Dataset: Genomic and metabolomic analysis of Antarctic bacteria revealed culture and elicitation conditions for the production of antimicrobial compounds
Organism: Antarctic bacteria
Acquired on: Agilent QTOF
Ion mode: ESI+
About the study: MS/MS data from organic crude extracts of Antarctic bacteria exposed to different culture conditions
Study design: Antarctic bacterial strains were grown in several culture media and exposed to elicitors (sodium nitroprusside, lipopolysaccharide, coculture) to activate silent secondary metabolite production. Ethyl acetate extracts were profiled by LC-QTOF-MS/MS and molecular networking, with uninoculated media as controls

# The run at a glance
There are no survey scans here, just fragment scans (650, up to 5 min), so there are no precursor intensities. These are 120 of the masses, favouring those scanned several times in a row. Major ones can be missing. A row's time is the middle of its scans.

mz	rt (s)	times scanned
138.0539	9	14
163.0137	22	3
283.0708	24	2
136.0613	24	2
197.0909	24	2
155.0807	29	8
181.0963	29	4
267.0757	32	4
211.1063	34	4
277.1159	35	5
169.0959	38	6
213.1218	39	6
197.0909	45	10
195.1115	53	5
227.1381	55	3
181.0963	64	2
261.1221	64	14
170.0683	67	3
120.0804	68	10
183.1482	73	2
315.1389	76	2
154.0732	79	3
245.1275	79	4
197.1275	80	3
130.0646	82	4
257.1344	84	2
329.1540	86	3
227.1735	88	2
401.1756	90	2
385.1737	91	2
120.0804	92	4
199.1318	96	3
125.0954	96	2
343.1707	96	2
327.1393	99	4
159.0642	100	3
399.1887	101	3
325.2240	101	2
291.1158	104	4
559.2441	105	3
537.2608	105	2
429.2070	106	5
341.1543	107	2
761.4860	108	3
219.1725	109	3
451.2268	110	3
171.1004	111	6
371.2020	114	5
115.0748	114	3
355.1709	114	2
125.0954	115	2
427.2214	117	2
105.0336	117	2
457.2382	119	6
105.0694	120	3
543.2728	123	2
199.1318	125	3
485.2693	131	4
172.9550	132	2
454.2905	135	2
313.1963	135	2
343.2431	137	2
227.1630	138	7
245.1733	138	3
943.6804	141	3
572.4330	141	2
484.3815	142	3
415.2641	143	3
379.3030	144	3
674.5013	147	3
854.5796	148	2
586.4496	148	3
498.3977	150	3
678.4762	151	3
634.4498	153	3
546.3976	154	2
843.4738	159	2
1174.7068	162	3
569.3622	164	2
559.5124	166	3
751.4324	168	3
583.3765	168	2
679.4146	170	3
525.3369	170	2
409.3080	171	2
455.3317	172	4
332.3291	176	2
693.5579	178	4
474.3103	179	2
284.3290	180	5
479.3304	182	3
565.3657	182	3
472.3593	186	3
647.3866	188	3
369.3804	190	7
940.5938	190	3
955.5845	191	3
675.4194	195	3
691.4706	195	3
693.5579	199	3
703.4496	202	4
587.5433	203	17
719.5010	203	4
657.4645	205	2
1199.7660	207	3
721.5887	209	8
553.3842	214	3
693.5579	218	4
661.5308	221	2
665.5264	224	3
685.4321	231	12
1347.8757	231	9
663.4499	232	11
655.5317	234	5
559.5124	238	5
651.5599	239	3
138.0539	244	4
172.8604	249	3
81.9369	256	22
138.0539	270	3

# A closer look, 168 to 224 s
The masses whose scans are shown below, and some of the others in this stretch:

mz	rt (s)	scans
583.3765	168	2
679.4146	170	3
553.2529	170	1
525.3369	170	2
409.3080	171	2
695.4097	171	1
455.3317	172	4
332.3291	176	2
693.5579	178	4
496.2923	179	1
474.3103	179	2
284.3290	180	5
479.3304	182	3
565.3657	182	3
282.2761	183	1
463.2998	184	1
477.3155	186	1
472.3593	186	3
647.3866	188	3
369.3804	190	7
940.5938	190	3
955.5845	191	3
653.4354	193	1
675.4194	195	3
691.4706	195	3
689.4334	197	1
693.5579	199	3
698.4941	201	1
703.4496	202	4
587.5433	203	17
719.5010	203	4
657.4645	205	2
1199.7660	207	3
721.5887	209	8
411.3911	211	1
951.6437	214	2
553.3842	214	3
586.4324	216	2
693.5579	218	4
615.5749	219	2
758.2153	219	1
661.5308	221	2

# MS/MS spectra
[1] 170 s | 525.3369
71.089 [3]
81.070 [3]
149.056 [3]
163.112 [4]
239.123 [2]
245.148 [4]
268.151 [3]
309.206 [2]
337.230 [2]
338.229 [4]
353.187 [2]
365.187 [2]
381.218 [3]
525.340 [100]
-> Formula candidates: C24H49N2O10+ 0.10. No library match.

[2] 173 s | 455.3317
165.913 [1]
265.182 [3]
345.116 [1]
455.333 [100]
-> Best ion formula, uncertain: C24H48NaO6+. A better scan would help confirm this.

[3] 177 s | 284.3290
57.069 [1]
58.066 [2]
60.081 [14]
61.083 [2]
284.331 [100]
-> Likely cetrimonium, CCCCCCCCCCCCCCCC[N+](C)(C)C or a close isomer (C19H42N, [M]+). Confidence 0.89.
Annotated peaks:
57.069 C4H9+
58.066 C3H8N+
60.081 C3H10N+
284.331 precursor

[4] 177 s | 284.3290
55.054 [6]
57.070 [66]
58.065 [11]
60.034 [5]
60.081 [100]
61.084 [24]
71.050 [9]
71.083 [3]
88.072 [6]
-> Likely formula C19H42N ([M]+, ion C19H42N+). Confidence 0.96. Likely class: Organonitrogen compounds.
Ranked candidates for C19H42N [M]+:
cetrimonium, CCCCCCCCCCCCCCCC[N+](C)(C)C, p=0.17
other, p=0.83
Annotated peaks:
55.054 C4H7+
57.070 C4H9+
58.065 C3H8N+
60.081 C3H10N+

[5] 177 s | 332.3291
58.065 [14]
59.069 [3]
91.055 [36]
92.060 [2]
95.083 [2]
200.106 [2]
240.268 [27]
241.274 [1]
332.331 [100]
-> Benzyl-dimethyl-tetradecylammonium, CCCCCCCCCCCCCC[N+](C)(C)Cc1ccccc1 or a close isomer (C23H42N, [M]+). Confidence 0.96.
Annotated peaks:
58.065 C3H8N+
91.055 C7H7+
240.268 C16H34N+ (C7H8 lost)
332.331 precursor

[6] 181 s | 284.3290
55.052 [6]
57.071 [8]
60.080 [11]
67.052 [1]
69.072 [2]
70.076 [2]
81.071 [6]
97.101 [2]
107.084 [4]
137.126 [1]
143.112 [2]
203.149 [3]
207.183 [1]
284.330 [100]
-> Ion formula C19H42N+; adduct and structure open.

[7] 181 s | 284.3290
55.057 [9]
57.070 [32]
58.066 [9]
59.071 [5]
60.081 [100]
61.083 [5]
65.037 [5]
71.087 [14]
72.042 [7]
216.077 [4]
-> Likely cetrimonium, CCCCCCCCCCCCCCCC[N+](C)(C)C or a close isomer (C19H42N, [M]+). Confidence 0.77.
Annotated peaks:
57.070 C4H9+
58.066 C3H8N+
60.081 C3H10N+

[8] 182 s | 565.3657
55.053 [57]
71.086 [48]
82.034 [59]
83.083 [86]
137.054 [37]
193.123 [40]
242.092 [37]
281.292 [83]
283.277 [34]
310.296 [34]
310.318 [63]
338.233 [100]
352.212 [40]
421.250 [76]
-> Small ions: 71.086 C5H11+, 55.053 C4H7+. Formula: undetermined. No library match.

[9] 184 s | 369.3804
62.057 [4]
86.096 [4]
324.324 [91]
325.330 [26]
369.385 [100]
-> Likely Stearamidopropyl dimethylamine, CCCCCCCCCCCCCCCCCC(=O)NCCCN(C)C or a close isomer (C23H48N2O, [M+H]+). Confidence 0.77.
Annotated peaks:
86.096 C5H12N+
324.324 C21H42NO+ (C2H7N lost)
369.385 precursor

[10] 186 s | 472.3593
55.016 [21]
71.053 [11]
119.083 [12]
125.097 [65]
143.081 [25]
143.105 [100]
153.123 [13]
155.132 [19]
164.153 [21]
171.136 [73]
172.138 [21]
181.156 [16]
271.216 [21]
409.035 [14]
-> Small ions: 125.097 C8H13O+, 55.016 C3H3O+. Formula: undetermined. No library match.

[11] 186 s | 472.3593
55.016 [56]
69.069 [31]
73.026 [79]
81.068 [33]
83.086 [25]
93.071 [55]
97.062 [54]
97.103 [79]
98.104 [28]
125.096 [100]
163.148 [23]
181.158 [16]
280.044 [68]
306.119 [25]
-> Small ions: 163.148 C12H19+, 83.086 C6H11+, 69.069 C5H9+. Formula: undetermined. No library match.

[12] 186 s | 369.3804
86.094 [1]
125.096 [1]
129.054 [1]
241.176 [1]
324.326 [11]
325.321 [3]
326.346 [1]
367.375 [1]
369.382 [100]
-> Likely Stearamidopropyl dimethylamine, CCCCCCCCCCCCCCCCCC(=O)NCCCN(C)C or a close isomer (C23H48N2O, [M+H]+). Confidence 0.76.
Annotated peaks:
125.096 C8H13O+
324.326 C21H42NO+ (C2H7N lost)
325.321 C20H41N2O+ (C3H8 lost)

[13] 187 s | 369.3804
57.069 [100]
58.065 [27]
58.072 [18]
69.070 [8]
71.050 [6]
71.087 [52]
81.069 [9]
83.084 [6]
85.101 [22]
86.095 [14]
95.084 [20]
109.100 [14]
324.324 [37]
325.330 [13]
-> [M+H]+ of C23H48N2O; a weak lead is Stearamidopropyl dimethylamine, CCCCCCCCCCCCCCCCCC(=O)NCCCN(C)C or something close to it. A better scan would help confirm this. Confidence 0.55.
Annotated peaks:
57.069 C4H9+
58.065 C3H8N+
69.070 C5H9+
71.050 C4H7O+
71.087 C5H11+
81.069 C6H9+
83.084 C6H11+
85.101 C6H13+
86.095 C5H12N+
95.084 C7H11+
109.100 C8H13+
324.324 C21H42NO+ (C2H7N lost)

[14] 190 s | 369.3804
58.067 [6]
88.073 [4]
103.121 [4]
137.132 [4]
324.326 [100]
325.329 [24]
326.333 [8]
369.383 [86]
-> Likely Stearamidopropyl dimethylamine, CCCCCCCCCCCCCCCCCC(=O)NCCCN(C)C or a close isomer (C23H48N2O, [M+H]+). A better scan would help confirm this. Confidence 0.76.
Annotated peaks:
58.067 C3H8N+
137.132 C10H17+
324.326 C21H42NO+ (C2H7N lost)
369.383 precursor

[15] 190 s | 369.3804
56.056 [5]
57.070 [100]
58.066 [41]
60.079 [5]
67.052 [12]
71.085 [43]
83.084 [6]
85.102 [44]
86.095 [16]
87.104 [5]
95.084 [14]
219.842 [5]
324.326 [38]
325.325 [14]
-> [M+H]+ of C23H48N2O; a weak lead is Stearamidopropyl dimethylamine, CCCCCCCCCCCCCCCCCC(=O)NCCCN(C)C or something close to it. A better scan would help confirm this. Confidence 0.52.
Annotated peaks:
57.070 C4H9+
58.066 C3H8N+
71.085 C5H11+
83.084 C6H11+
85.102 C6H13+
86.095 C5H12N+
95.084 C7H11+
324.326 C21H42NO+ (C2H7N lost)

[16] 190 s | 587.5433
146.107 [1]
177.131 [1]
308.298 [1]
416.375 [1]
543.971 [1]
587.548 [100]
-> Ion formula C36H72N2NaO2+; adduct and structure open. This ion alone may not settle the call.

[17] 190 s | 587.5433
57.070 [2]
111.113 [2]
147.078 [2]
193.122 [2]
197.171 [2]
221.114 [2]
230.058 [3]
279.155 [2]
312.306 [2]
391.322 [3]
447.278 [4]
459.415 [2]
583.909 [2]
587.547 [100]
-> Ion formula C36H72N2NaO2+; adduct and structure open. This ion alone may not settle the call.

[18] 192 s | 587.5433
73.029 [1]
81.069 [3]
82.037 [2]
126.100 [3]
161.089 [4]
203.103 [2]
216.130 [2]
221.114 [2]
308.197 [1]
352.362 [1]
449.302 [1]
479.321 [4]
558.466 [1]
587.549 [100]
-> Best ion formula, uncertain: C36H72N2NaO2+. This ion alone may not settle the call.

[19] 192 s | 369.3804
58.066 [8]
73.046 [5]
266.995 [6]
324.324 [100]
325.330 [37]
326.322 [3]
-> Mass differences fit C2H7N to 324.324. Small ions: 58.066 C3H8N+. Formula candidates: C23H49N2O+ 0.38. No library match.

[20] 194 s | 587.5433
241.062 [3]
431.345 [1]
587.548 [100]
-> Ion formula C36H72N2NaO2+; adduct and structure open. This ion alone may not settle the call.

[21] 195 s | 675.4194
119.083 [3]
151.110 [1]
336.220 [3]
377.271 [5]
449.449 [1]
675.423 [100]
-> Likely formula C40H60O7 ([M+Na]+, ion C40H60NaO7+). A better scan would help confirm this. Confidence 0.71.
Annotated peaks:
377.271 C23H37O4+
675.423 precursor

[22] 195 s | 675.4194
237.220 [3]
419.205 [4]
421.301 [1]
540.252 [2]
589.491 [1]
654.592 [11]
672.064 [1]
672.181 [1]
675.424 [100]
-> Best ion formula, uncertain: C40H60NaO7+. A better scan would help confirm this.

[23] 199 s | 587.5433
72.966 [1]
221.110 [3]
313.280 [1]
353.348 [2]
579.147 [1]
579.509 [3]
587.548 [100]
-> Ion formula C36H72N2NaO2+; adduct and structure open. This ion alone may not settle the call.

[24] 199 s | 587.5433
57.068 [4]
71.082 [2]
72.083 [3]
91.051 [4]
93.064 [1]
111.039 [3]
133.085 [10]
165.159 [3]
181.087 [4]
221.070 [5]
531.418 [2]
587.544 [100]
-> Ion formula C36H72N2NaO2+; adduct and structure open. This ion alone may not settle the call.

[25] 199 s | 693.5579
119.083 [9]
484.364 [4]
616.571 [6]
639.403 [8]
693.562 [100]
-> Best ion formula, uncertain: C40H78NaO7+. A better scan would help confirm this. Confidence 0.74.

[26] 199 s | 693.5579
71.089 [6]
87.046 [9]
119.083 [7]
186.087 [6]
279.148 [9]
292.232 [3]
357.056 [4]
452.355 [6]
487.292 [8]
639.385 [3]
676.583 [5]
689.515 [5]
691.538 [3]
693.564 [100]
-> Best ion formula, uncertain: C40H78NaO7+. A better scan would help confirm this.

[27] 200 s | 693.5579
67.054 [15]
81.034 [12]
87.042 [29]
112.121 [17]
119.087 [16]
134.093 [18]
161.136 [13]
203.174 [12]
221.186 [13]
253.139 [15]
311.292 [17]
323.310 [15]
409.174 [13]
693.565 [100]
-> Best ion formula, uncertain: C40H78NaO7+. A better scan would help confirm this.

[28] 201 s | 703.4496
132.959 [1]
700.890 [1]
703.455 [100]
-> Best ion formula, uncertain: C42H64NaO7+. A better scan would help confirm this.

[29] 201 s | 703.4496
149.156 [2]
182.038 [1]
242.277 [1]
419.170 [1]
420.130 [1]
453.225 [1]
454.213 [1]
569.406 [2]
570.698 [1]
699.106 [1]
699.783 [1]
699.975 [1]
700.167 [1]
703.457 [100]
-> Best ion formula, uncertain: C42H64NaO7+. A better scan would help confirm this.

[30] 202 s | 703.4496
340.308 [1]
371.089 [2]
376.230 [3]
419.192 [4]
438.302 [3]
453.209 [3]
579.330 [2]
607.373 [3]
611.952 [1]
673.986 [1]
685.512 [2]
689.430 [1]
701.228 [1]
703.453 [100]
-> Best ion formula, uncertain: C42H64NaO7+. A better scan would help confirm this.

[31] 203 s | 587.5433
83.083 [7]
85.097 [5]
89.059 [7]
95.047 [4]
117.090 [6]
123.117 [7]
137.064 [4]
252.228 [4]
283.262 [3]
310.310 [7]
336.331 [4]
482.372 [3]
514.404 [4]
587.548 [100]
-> [M+Na]+ of C36H72N2O2; a weak lead is N-[2-(hexadecanoylamino)ethyl]octadecanamide, CCCCCCCCCCCCCCCCCC(=O)NCCNC(=O)CCCCCCCCCCCCCCC or something close to it. This ion alone may not settle the call. Confidence 0.59.
Annotated peaks:
95.047 C4H8NaO+
117.090 C6H13O2+
123.117 C9H15+
252.228 C14H31NNaO+
283.262 C18H35O2+
310.310 C20H40NO+
587.548 precursor

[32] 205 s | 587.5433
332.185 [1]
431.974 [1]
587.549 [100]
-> Best ion formula, uncertain: C36H72N2NaO2+. This ion alone may not settle the call.

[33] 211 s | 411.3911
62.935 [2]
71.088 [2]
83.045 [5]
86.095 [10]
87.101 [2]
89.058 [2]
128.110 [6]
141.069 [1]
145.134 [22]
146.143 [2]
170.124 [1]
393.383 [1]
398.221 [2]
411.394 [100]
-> Formula candidates: C25H51N2O2+ 0.85. If right, neutral C25H50N2O2, [M+H]+. If C25H51N2O2+: assigned product ions: 393.383 C25H49N2O+, 145.134 C7H17N2O+, 86.095 C5H12N+. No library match.

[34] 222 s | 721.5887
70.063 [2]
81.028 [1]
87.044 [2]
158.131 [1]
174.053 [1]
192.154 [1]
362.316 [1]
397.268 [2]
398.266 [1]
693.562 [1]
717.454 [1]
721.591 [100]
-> Mass differences fit C2H4 to 693.562. Small ions: 87.044 C4H7O2+. Formula: undetermined. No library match.

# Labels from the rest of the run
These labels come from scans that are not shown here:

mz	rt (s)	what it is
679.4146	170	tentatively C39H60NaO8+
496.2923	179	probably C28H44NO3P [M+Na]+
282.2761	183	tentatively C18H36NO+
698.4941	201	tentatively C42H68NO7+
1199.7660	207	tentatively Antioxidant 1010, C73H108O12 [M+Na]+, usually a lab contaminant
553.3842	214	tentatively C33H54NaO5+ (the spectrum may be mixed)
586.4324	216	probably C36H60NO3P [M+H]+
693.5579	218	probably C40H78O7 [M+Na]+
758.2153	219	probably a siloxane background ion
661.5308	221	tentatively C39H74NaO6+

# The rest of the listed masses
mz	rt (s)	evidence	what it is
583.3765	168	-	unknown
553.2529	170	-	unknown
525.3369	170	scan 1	unknown
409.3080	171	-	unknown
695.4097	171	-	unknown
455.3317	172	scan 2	tentatively C24H48NaO6+
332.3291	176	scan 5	Benzyl-dimethyl-tetradecylammonium or an isomer, C23H42N [M]+, usually a lab contaminant
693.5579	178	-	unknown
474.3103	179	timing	probably [M+H]+ of the molecule that gives 496.2923 (C28H44NO3P)
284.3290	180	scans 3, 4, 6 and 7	likely cetrimonium or an isomer, C19H42N [M]+, usually a lab contaminant
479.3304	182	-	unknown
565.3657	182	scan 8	unknown
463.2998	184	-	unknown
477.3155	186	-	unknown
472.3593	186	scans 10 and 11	unknown
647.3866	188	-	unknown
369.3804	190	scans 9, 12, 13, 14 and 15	likely Stearamidopropyl dimethylamine or an isomer, C23H48N2O [M+H]+, usually a lab contaminant
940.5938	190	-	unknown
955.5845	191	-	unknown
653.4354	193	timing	probably [M+H]+ of the molecule that gives 675.4194 (C40H60O7)
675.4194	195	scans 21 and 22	probably C40H60O7 [M+Na]+
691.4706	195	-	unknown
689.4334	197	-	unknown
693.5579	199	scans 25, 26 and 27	tentatively C40H78NaO7+
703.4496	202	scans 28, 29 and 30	tentatively C42H64NaO7+
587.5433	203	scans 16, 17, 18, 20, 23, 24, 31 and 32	tentatively N-[2-(hexadecanoylamino)ethyl]octadecanamide or an isomer, C36H72N2O2 [M+Na]+, usually a lab contaminant
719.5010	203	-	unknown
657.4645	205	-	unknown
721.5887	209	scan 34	unknown
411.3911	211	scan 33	unknown
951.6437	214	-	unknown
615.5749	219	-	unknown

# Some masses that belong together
- At 179 s, 2 masses probably come from one molecule, C28H44NO3P: 496.2923 [M+Na]+ and 474.3103 [M+H]+.
- At 195 s, 2 masses probably come from one molecule, C40H60O7: 675.4194 [M+Na]+ and 653.4354 [M+H]+.